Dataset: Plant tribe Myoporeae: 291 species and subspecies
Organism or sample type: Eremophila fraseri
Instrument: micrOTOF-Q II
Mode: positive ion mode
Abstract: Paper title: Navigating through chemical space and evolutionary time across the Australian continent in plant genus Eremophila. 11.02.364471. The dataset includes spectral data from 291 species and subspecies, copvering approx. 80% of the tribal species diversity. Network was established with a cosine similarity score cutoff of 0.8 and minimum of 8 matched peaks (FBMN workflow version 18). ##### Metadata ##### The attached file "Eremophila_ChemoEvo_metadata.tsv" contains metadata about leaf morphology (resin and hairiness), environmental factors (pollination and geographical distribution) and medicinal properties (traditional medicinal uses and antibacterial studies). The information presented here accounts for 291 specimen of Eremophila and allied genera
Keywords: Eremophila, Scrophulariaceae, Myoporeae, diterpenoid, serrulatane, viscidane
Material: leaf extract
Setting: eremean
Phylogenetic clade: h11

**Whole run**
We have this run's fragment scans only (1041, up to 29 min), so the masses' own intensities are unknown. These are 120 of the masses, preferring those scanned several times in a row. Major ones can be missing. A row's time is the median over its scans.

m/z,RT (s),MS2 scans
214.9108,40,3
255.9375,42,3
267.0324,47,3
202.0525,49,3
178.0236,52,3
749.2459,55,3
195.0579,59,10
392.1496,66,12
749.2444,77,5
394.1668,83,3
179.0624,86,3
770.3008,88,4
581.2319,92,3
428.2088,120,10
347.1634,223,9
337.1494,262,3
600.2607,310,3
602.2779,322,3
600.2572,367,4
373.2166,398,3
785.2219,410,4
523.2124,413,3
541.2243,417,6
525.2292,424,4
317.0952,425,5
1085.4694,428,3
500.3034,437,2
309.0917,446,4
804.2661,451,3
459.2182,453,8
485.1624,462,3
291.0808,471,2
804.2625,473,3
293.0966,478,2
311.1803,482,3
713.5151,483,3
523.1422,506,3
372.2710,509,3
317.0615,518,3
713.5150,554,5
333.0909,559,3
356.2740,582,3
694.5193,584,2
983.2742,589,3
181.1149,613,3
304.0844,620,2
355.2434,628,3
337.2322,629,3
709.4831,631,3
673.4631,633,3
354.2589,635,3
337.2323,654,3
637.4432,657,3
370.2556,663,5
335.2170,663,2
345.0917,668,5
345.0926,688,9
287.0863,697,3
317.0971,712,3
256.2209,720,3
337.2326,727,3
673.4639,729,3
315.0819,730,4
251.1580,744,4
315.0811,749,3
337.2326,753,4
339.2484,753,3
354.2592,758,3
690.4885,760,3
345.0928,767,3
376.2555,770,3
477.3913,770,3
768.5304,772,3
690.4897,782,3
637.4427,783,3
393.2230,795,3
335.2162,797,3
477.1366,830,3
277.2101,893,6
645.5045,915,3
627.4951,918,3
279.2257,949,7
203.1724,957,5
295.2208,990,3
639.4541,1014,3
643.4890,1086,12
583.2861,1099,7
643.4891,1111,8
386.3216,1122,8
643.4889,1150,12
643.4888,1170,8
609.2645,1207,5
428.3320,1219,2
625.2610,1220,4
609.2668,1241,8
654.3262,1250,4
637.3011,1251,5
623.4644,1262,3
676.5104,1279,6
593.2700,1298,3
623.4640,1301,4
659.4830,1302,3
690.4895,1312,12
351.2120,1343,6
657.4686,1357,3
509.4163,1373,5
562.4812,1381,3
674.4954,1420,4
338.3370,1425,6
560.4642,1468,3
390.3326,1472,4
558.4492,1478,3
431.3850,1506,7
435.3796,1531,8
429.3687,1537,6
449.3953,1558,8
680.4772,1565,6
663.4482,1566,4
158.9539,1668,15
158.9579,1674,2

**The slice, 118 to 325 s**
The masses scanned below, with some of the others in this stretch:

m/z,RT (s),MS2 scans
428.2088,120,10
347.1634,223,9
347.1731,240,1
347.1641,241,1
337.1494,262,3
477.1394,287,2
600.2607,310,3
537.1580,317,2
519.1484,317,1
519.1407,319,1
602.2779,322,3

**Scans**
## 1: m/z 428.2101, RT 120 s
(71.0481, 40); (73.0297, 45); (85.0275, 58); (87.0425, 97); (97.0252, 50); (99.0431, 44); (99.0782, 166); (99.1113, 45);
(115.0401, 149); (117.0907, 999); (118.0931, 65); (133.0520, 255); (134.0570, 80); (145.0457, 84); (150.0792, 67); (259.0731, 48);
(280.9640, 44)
Composition C17H34NO11+; not identified further. A better scan would help confirm this.
Peak formulas, by exact mass: m/z 117.0907 C6H13O2+; m/z 115.0401 C5H7O3+; m/z 99.0431 C5H7O2+; m/z 87.0425 C4H7O2+; m/z 85.0275 C4H5O2+; m/z 73.0297 C3H5O2+

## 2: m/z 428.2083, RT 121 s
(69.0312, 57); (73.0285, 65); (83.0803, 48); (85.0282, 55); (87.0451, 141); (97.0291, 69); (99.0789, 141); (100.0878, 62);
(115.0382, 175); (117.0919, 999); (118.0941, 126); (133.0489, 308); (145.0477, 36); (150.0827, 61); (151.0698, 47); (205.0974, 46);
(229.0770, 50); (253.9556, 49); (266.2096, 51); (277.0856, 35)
Ion C17H34NO11+, likely [M+NH4]+ of C17H30O11; structure open.
Peak formulas, by exact mass: m/z 133.0489 C5H9O4+; m/z 117.0919 C6H13O2+; m/z 115.0382 C5H7O3+; m/z 99.0789 C6H11O+; m/z 97.0291 C5H5O2+; m/z 87.0451 C4H7O2+; m/z 85.0282 C4H5O2+; m/z 73.0285 C3H5O2+

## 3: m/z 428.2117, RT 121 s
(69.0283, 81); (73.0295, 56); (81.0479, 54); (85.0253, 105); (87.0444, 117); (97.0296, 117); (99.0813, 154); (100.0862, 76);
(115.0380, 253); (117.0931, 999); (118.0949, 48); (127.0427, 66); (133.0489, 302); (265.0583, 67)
Ion C17H34NO11+, likely [M+NH4]+ of C17H30O11; structure open. Much of the strong signal is not assigned to this ion.

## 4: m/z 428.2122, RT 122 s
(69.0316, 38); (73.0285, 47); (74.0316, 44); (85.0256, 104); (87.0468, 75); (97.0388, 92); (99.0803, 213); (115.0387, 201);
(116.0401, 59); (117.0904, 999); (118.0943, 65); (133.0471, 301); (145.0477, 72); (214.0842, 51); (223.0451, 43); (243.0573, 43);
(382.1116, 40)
Ion C17H34NO11+, likely [M+NH4]+ of C17H30O11; structure open.
Peak formulas, by exact mass: m/z 223.0451 C7H11O8+; m/z 214.0842 C13H12NO2+; m/z 145.0477 C6H9O4+; m/z 117.0904 C6H13O2+; m/z 115.0387 C5H7O3+; m/z 99.0803 C6H11O+; m/z 73.0285 C3H5O2+

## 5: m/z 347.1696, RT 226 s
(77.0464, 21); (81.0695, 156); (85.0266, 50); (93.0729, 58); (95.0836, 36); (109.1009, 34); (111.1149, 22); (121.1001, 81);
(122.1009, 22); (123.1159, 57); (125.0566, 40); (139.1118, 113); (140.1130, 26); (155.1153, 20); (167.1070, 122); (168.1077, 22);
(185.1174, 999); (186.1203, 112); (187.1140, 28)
Tentative composition C16H27O8+.
Chance of each structure for C16H26O8 [M+H]+: nepetaside, CC1COC(=O)C2C(C)C(OC3OC(CO)C(O)C(O)C3O)CC12, p=0.09; CC1CCC2C(COC3OC(CO)C(O)C(O)C3O)COC(=O)C12, p=0.03; other, p=0.88
Peak formulas, by exact mass: m/z 185.1174 C10H17O3+ loss of C6H10O5; m/z 167.1070 C10H15O2+ loss of C6H12O6; m/z 139.1118 C9H15O+; m/z 123.1159 C9H15+; m/z 121.1001 C9H13+; m/z 85.0266 C4H5O2+; m/z 81.0695 C6H9+

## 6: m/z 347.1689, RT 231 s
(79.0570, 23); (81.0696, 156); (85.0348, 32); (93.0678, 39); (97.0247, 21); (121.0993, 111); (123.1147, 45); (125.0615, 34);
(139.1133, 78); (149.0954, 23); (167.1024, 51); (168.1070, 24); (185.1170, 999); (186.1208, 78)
Tentative composition C16H27O8+.
Chance of each structure for C16H26O8 [M+H]+: nepetaside, CC1COC(=O)C2C(C)C(OC3OC(CO)C(O)C(O)C3O)CC12, p=0.09; CC1CCC2C(COC3OC(CO)C(O)C(O)C3O)COC(=O)C12, p=0.03; other, p=0.88
Peak formulas, by exact mass: m/z 185.1170 C10H17O3+ loss of C6H10O5; m/z 139.1133 C9H15O+; m/z 121.0993 C9H13+; m/z 81.0696 C6H9+

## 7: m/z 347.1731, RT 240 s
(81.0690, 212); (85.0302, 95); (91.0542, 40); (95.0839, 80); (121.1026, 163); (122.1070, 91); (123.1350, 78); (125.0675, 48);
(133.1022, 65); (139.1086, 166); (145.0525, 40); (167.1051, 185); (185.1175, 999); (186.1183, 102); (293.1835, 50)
Tentative composition C16H27O8+.
Chance of each structure for C16H26O8 [M+H]+: nepetaside, CC1COC(=O)C2C(C)C(OC3OC(CO)C(O)C(O)C3O)CC12, p=0.09; CC1CCC2C(COC3OC(CO)C(O)C(O)C3O)COC(=O)C12, p=0.03; other, p=0.88
Peak formulas, by exact mass: m/z 185.1175 C10H17O3+ loss of C6H10O5; m/z 167.1051 C10H15O2+ loss of C6H12O6; m/z 133.1022 C10H13+; m/z 121.1026 C9H13+; m/z 95.0839 C7H11+; m/z 85.0302 C4H5O2+; m/z 81.0690 C6H9+

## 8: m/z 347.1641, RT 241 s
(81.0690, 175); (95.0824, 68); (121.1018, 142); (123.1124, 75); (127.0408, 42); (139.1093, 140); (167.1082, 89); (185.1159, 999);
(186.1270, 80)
Tentative composition C16H27O8+.
Chance of each structure for C16H26O8 [M+H]+: nepetaside, CC1COC(=O)C2C(C)C(OC3OC(CO)C(O)C(O)C3O)CC12, p=0.09; CC1CCC2C(COC3OC(CO)C(O)C(O)C3O)COC(=O)C12, p=0.03; other, p=0.88
Peak formulas, by exact mass: m/z 185.1159 C10H17O3+ loss of C6H10O5; m/z 167.1082 C10H15O2+ loss of C6H12O6; m/z 121.1018 C9H13+; m/z 81.0690 C6H9+

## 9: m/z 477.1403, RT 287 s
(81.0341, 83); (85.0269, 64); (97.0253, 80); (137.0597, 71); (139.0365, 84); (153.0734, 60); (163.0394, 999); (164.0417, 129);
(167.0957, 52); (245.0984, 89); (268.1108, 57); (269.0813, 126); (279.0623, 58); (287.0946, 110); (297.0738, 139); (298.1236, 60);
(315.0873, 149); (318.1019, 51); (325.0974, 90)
Tentative composition C23H25O11+.
Peak formulas, by exact mass: m/z 315.0873 C17H15O6+ loss of C6H10O5; m/z 297.0738 C17H13O5+ loss of C6H12O6; m/z 279.0623 C17H11O4+ loss of C6H14O7; m/z 269.0813 C16H13O4+; m/z 245.0984 C18H13O+; m/z 163.0394 C9H7O3+; m/z 137.0597 C8H9O2+; m/z 85.0269 C4H5O2+; m/z 81.0341 C5H5O+

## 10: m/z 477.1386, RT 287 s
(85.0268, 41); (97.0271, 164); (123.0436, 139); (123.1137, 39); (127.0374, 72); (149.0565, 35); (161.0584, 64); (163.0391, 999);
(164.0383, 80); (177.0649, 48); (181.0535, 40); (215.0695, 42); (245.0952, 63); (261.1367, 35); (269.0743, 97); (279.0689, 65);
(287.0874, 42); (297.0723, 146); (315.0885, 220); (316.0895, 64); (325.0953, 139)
Tentative composition C23H25O11+.
Peak formulas, by exact mass: m/z 325.0953 C15H17O8+ loss of C8H8O3; m/z 315.0885 C17H15O6+ loss of C6H10O5; m/z 297.0723 C17H13O5+ loss of C6H12O6; m/z 279.0689 C10H15O9+ loss of C13H10O2; m/z 245.0952 C18H13O+; m/z 215.0695 C13H11O3+; m/z 163.0391 C9H7O3+; m/z 161.0584 C10H9O2+; m/z 127.0374 C6H7O3+; m/z 123.0436 C7H7O2+; m/z 97.0271 C5H5O2+; m/z 85.0268 C4H5O2+

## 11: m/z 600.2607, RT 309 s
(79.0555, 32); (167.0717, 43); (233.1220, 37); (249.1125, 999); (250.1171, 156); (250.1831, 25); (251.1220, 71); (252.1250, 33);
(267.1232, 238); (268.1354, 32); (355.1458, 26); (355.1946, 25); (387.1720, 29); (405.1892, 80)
[M+NH4]+ of C28H38O13; probably Lyoniresinol 9'-glucoside, COc1cc(C2c3c(cc(OC)c(O)c3OC)CC(CO)C2COC2OC(CO)C(O)C(O)C2O)cc(OC)c1O or a near isomer. Class: Lignan glycosides.
Peak formulas, by exact mass: m/z 405.1892 C22H29O7+ loss of C6H13NO6; m/z 267.1232 C14H19O5+; m/z 249.1125 C14H17O4+; m/z 167.0717 C9H11O3+

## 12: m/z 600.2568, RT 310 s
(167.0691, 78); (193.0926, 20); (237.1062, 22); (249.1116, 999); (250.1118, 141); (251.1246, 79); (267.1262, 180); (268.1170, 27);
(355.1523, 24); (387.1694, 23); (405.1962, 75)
Lyoniresinol 9'-glucoside, COc1cc(C2c3c(cc(OC)c(O)c3OC)CC(CO)C2COC2OC(CO)C(O)C(O)C2O)cc(OC)c1O or a close isomer (C28H38O13, [M+NH4]+). Class: Lignan glycosides.
Chance of each structure for C28H38O13 [M+NH4]+: Lyoniresinol 9'-glucoside, COc1cc(C2c3c(cc(OC)c(O)c3OC)CC(CO)C2COC2OC(CO)C(O)C(O)C2O)cc(OC)c1O, p=0.28; Lyoniresinol 9-glucoside, COc1cc(C2c3c(cc(OC)c(O)c3OC)CC(COC3OC(CO)C(O)C(O)C3O)C2CO)cc(OC)c1O, p=0.17; other, p=0.55
Peak formulas, by exact mass: m/z 405.1962 C15H33O12+ loss of C13H9NO; m/z 251.1246 C14H19O4+; m/z 249.1116 C14H17O4+; m/z 167.0691 C9H11O3+

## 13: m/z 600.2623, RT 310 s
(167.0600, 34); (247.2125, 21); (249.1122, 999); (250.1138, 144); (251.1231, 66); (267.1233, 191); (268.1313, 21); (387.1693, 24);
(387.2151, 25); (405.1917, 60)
Lyoniresinol 9'-glucoside, COc1cc(C2c3c(cc(OC)c(O)c3OC)CC(CO)C2COC2OC(CO)C(O)C(O)C2O)cc(OC)c1O or a close isomer (C28H38O13, [M+NH4]+). Class: Lignan glycosides.
Chance of each structure for C28H38O13 [M+NH4]+: Lyoniresinol 9'-glucoside, COc1cc(C2c3c(cc(OC)c(O)c3OC)CC(CO)C2COC2OC(CO)C(O)C(O)C2O)cc(OC)c1O, p=0.28; Lyoniresinol 9-glucoside, COc1cc(C2c3c(cc(OC)c(O)c3OC)CC(COC3OC(CO)C(O)C(O)C3O)C2CO)cc(OC)c1O, p=0.17; other, p=0.55
Peak formulas, by exact mass: m/z 267.1233 C14H19O5+; m/z 249.1122 C14H17O4+

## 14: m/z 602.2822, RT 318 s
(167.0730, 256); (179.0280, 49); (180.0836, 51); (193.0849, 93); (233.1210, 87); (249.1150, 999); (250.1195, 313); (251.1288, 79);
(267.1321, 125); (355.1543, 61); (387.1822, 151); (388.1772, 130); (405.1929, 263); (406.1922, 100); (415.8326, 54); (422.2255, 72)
Composition C28H44NO13+; not identified further.
Peak formulas, by exact mass: m/z 406.1922 C14H32NO12+ loss of C14H12O; m/z 388.1772 C14H30NO11+; m/z 387.1822 C15H31O11+; m/z 251.1288 C14H19O4+; m/z 193.0849 C11H13O3+

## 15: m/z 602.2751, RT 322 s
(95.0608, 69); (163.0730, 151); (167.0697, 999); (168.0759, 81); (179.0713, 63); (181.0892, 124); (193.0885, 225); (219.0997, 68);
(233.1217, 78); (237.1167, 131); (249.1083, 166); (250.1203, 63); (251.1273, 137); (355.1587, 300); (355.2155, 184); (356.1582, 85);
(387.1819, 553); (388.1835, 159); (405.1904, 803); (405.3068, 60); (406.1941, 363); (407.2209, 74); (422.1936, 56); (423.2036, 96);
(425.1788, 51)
Composition C28H44NO13+; not identified further.
Peak formulas, by exact mass: m/z 425.1788 C21H29O9+ loss of C7H15NO4; m/z 422.1936 C25H28NO5+; m/z 407.2209 C26H31O4+; m/z 405.1904 C22H29O7+ loss of C6H15NO6; m/z 387.1819 C15H31O11+; m/z 356.1582 C13H26NO10+; m/z 355.1587 C14H27O10+; m/z 251.1273 C14H19O4+; m/z 250.1203 C17H16NO+; m/z 219.0997 C13H15O3+; m/z 179.0713 C10H11O3+; m/z 167.0697 C9H11O3+

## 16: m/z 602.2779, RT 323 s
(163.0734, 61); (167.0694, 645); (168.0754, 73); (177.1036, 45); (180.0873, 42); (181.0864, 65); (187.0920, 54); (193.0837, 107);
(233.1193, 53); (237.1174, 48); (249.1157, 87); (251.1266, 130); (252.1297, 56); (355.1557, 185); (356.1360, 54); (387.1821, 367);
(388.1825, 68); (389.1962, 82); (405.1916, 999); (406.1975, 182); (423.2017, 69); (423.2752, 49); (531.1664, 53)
Ion C28H44NO13+, likely [M+NH4]+ of C28H40O13; structure open.
Chance of each structure for C28H40O13 [M+NH4]+: COc1cc(CC(CO)C(COC2OC(CO)C(O)C(O)C2O)Cc2cc(OC)c(O)c(OC)c2)cc(OC)c1O, p=0.26; COc1cc(CC(CO)C(CO)Cc2cc(OC)c(OC3OC(CO)C(O)C(O)C3O)c(OC)c2)cc(OC)c1O, p=0.03; other, p=0.71
Peak formulas, by exact mass: m/z 423.2752 C24H39O6+ loss of C4H5NO7; m/z 423.2017 C22H31O8+ loss of C6H13NO5; m/z 389.1962 C22H29O6+; m/z 387.1821 C15H31O11+; m/z 356.1360 C16H22NO8+; m/z 355.1557 C14H27O10+; m/z 251.1266 C14H19O4+; m/z 193.0837 C11H13O3+; m/z 181.0864 C10H13O3+; m/z 180.0873 C6H14NO5+; m/z 167.0694 C9H11O3+; m/z 163.0734 C10H11O2+

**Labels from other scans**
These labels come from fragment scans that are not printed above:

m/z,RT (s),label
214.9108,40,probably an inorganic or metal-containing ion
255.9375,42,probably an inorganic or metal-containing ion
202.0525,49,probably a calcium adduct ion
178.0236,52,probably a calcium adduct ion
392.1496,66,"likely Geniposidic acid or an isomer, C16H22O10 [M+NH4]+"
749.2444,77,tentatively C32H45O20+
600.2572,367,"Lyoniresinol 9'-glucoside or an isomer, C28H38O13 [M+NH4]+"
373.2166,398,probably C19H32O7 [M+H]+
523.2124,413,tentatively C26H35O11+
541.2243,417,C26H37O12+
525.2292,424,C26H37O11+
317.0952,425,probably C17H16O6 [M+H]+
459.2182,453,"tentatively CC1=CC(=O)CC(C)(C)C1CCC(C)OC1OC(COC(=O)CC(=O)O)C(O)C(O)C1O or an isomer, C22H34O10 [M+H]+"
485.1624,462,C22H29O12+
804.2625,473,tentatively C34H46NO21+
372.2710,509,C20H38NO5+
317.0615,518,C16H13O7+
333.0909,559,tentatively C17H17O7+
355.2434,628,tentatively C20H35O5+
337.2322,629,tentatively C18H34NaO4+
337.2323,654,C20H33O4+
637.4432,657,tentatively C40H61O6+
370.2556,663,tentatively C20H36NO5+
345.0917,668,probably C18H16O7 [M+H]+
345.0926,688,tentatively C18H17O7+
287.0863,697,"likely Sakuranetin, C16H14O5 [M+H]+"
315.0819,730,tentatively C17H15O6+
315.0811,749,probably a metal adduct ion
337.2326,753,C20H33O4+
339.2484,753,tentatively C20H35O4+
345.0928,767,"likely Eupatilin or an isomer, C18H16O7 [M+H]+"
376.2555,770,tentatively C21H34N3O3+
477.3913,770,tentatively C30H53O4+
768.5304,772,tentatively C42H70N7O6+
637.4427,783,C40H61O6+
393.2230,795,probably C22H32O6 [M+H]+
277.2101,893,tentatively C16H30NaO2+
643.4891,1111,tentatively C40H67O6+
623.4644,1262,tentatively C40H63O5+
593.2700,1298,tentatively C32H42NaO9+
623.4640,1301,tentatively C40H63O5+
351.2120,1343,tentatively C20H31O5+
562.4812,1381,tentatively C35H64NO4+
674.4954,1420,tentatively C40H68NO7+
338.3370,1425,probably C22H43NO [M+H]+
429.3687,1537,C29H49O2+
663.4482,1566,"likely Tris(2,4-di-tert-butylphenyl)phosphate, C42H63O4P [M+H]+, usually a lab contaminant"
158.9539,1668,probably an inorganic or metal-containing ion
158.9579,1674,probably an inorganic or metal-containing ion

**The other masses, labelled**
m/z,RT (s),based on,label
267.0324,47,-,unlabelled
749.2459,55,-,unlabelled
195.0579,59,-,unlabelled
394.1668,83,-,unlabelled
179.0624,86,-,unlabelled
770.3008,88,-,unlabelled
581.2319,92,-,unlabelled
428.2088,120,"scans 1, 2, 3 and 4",probably C17H30O11 [M+NH4]+
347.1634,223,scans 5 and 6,tentatively C16H27O8+
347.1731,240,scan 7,tentatively C16H27O8+
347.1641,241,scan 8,tentatively C16H27O8+
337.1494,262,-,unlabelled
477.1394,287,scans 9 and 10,tentatively C23H25O11+
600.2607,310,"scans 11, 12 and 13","likely Lyoniresinol 9'-glucoside or an isomer, C28H38O13 [M+NH4]+"
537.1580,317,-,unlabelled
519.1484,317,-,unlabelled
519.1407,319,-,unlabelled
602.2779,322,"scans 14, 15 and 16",probably C28H40O13 [M+NH4]+
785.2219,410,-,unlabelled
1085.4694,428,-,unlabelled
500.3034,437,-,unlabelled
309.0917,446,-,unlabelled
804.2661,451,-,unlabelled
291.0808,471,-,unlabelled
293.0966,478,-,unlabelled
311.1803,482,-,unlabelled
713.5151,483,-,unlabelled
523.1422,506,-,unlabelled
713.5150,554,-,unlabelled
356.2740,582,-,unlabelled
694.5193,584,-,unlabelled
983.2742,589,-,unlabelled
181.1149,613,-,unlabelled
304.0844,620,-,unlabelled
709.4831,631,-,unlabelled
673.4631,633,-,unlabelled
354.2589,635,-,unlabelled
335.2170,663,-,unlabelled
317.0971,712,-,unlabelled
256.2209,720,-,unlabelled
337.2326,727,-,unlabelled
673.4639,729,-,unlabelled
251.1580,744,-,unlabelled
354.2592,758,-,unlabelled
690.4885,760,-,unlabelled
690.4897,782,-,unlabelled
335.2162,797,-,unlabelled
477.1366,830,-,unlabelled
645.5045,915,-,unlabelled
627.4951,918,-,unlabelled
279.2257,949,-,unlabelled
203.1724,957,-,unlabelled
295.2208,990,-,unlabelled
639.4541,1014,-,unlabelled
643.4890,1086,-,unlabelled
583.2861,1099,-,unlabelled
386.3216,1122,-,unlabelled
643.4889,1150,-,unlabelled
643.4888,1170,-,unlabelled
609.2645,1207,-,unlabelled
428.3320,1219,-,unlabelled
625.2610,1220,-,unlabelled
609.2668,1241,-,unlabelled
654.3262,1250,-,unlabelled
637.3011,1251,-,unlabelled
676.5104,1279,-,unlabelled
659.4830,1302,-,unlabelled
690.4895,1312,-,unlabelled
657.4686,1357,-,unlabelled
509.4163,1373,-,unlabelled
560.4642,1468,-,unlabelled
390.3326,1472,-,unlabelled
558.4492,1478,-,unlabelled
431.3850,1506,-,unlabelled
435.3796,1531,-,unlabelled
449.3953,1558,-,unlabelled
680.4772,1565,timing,"probably [M+NH4]+ of the molecule that gives 663.4482 (likely Tris(2,4-di-tert-butylphenyl)phosphate), usually a lab contaminant"

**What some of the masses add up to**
- At 1566 s, 2 masses probably come from one molecule, likely Tris(2,4-di-tert-butylphenyl)phosphate (C42H63O4P), usually a lab contaminant: 663.4482 [M+H]+ and 680.4772 [M+NH4]+.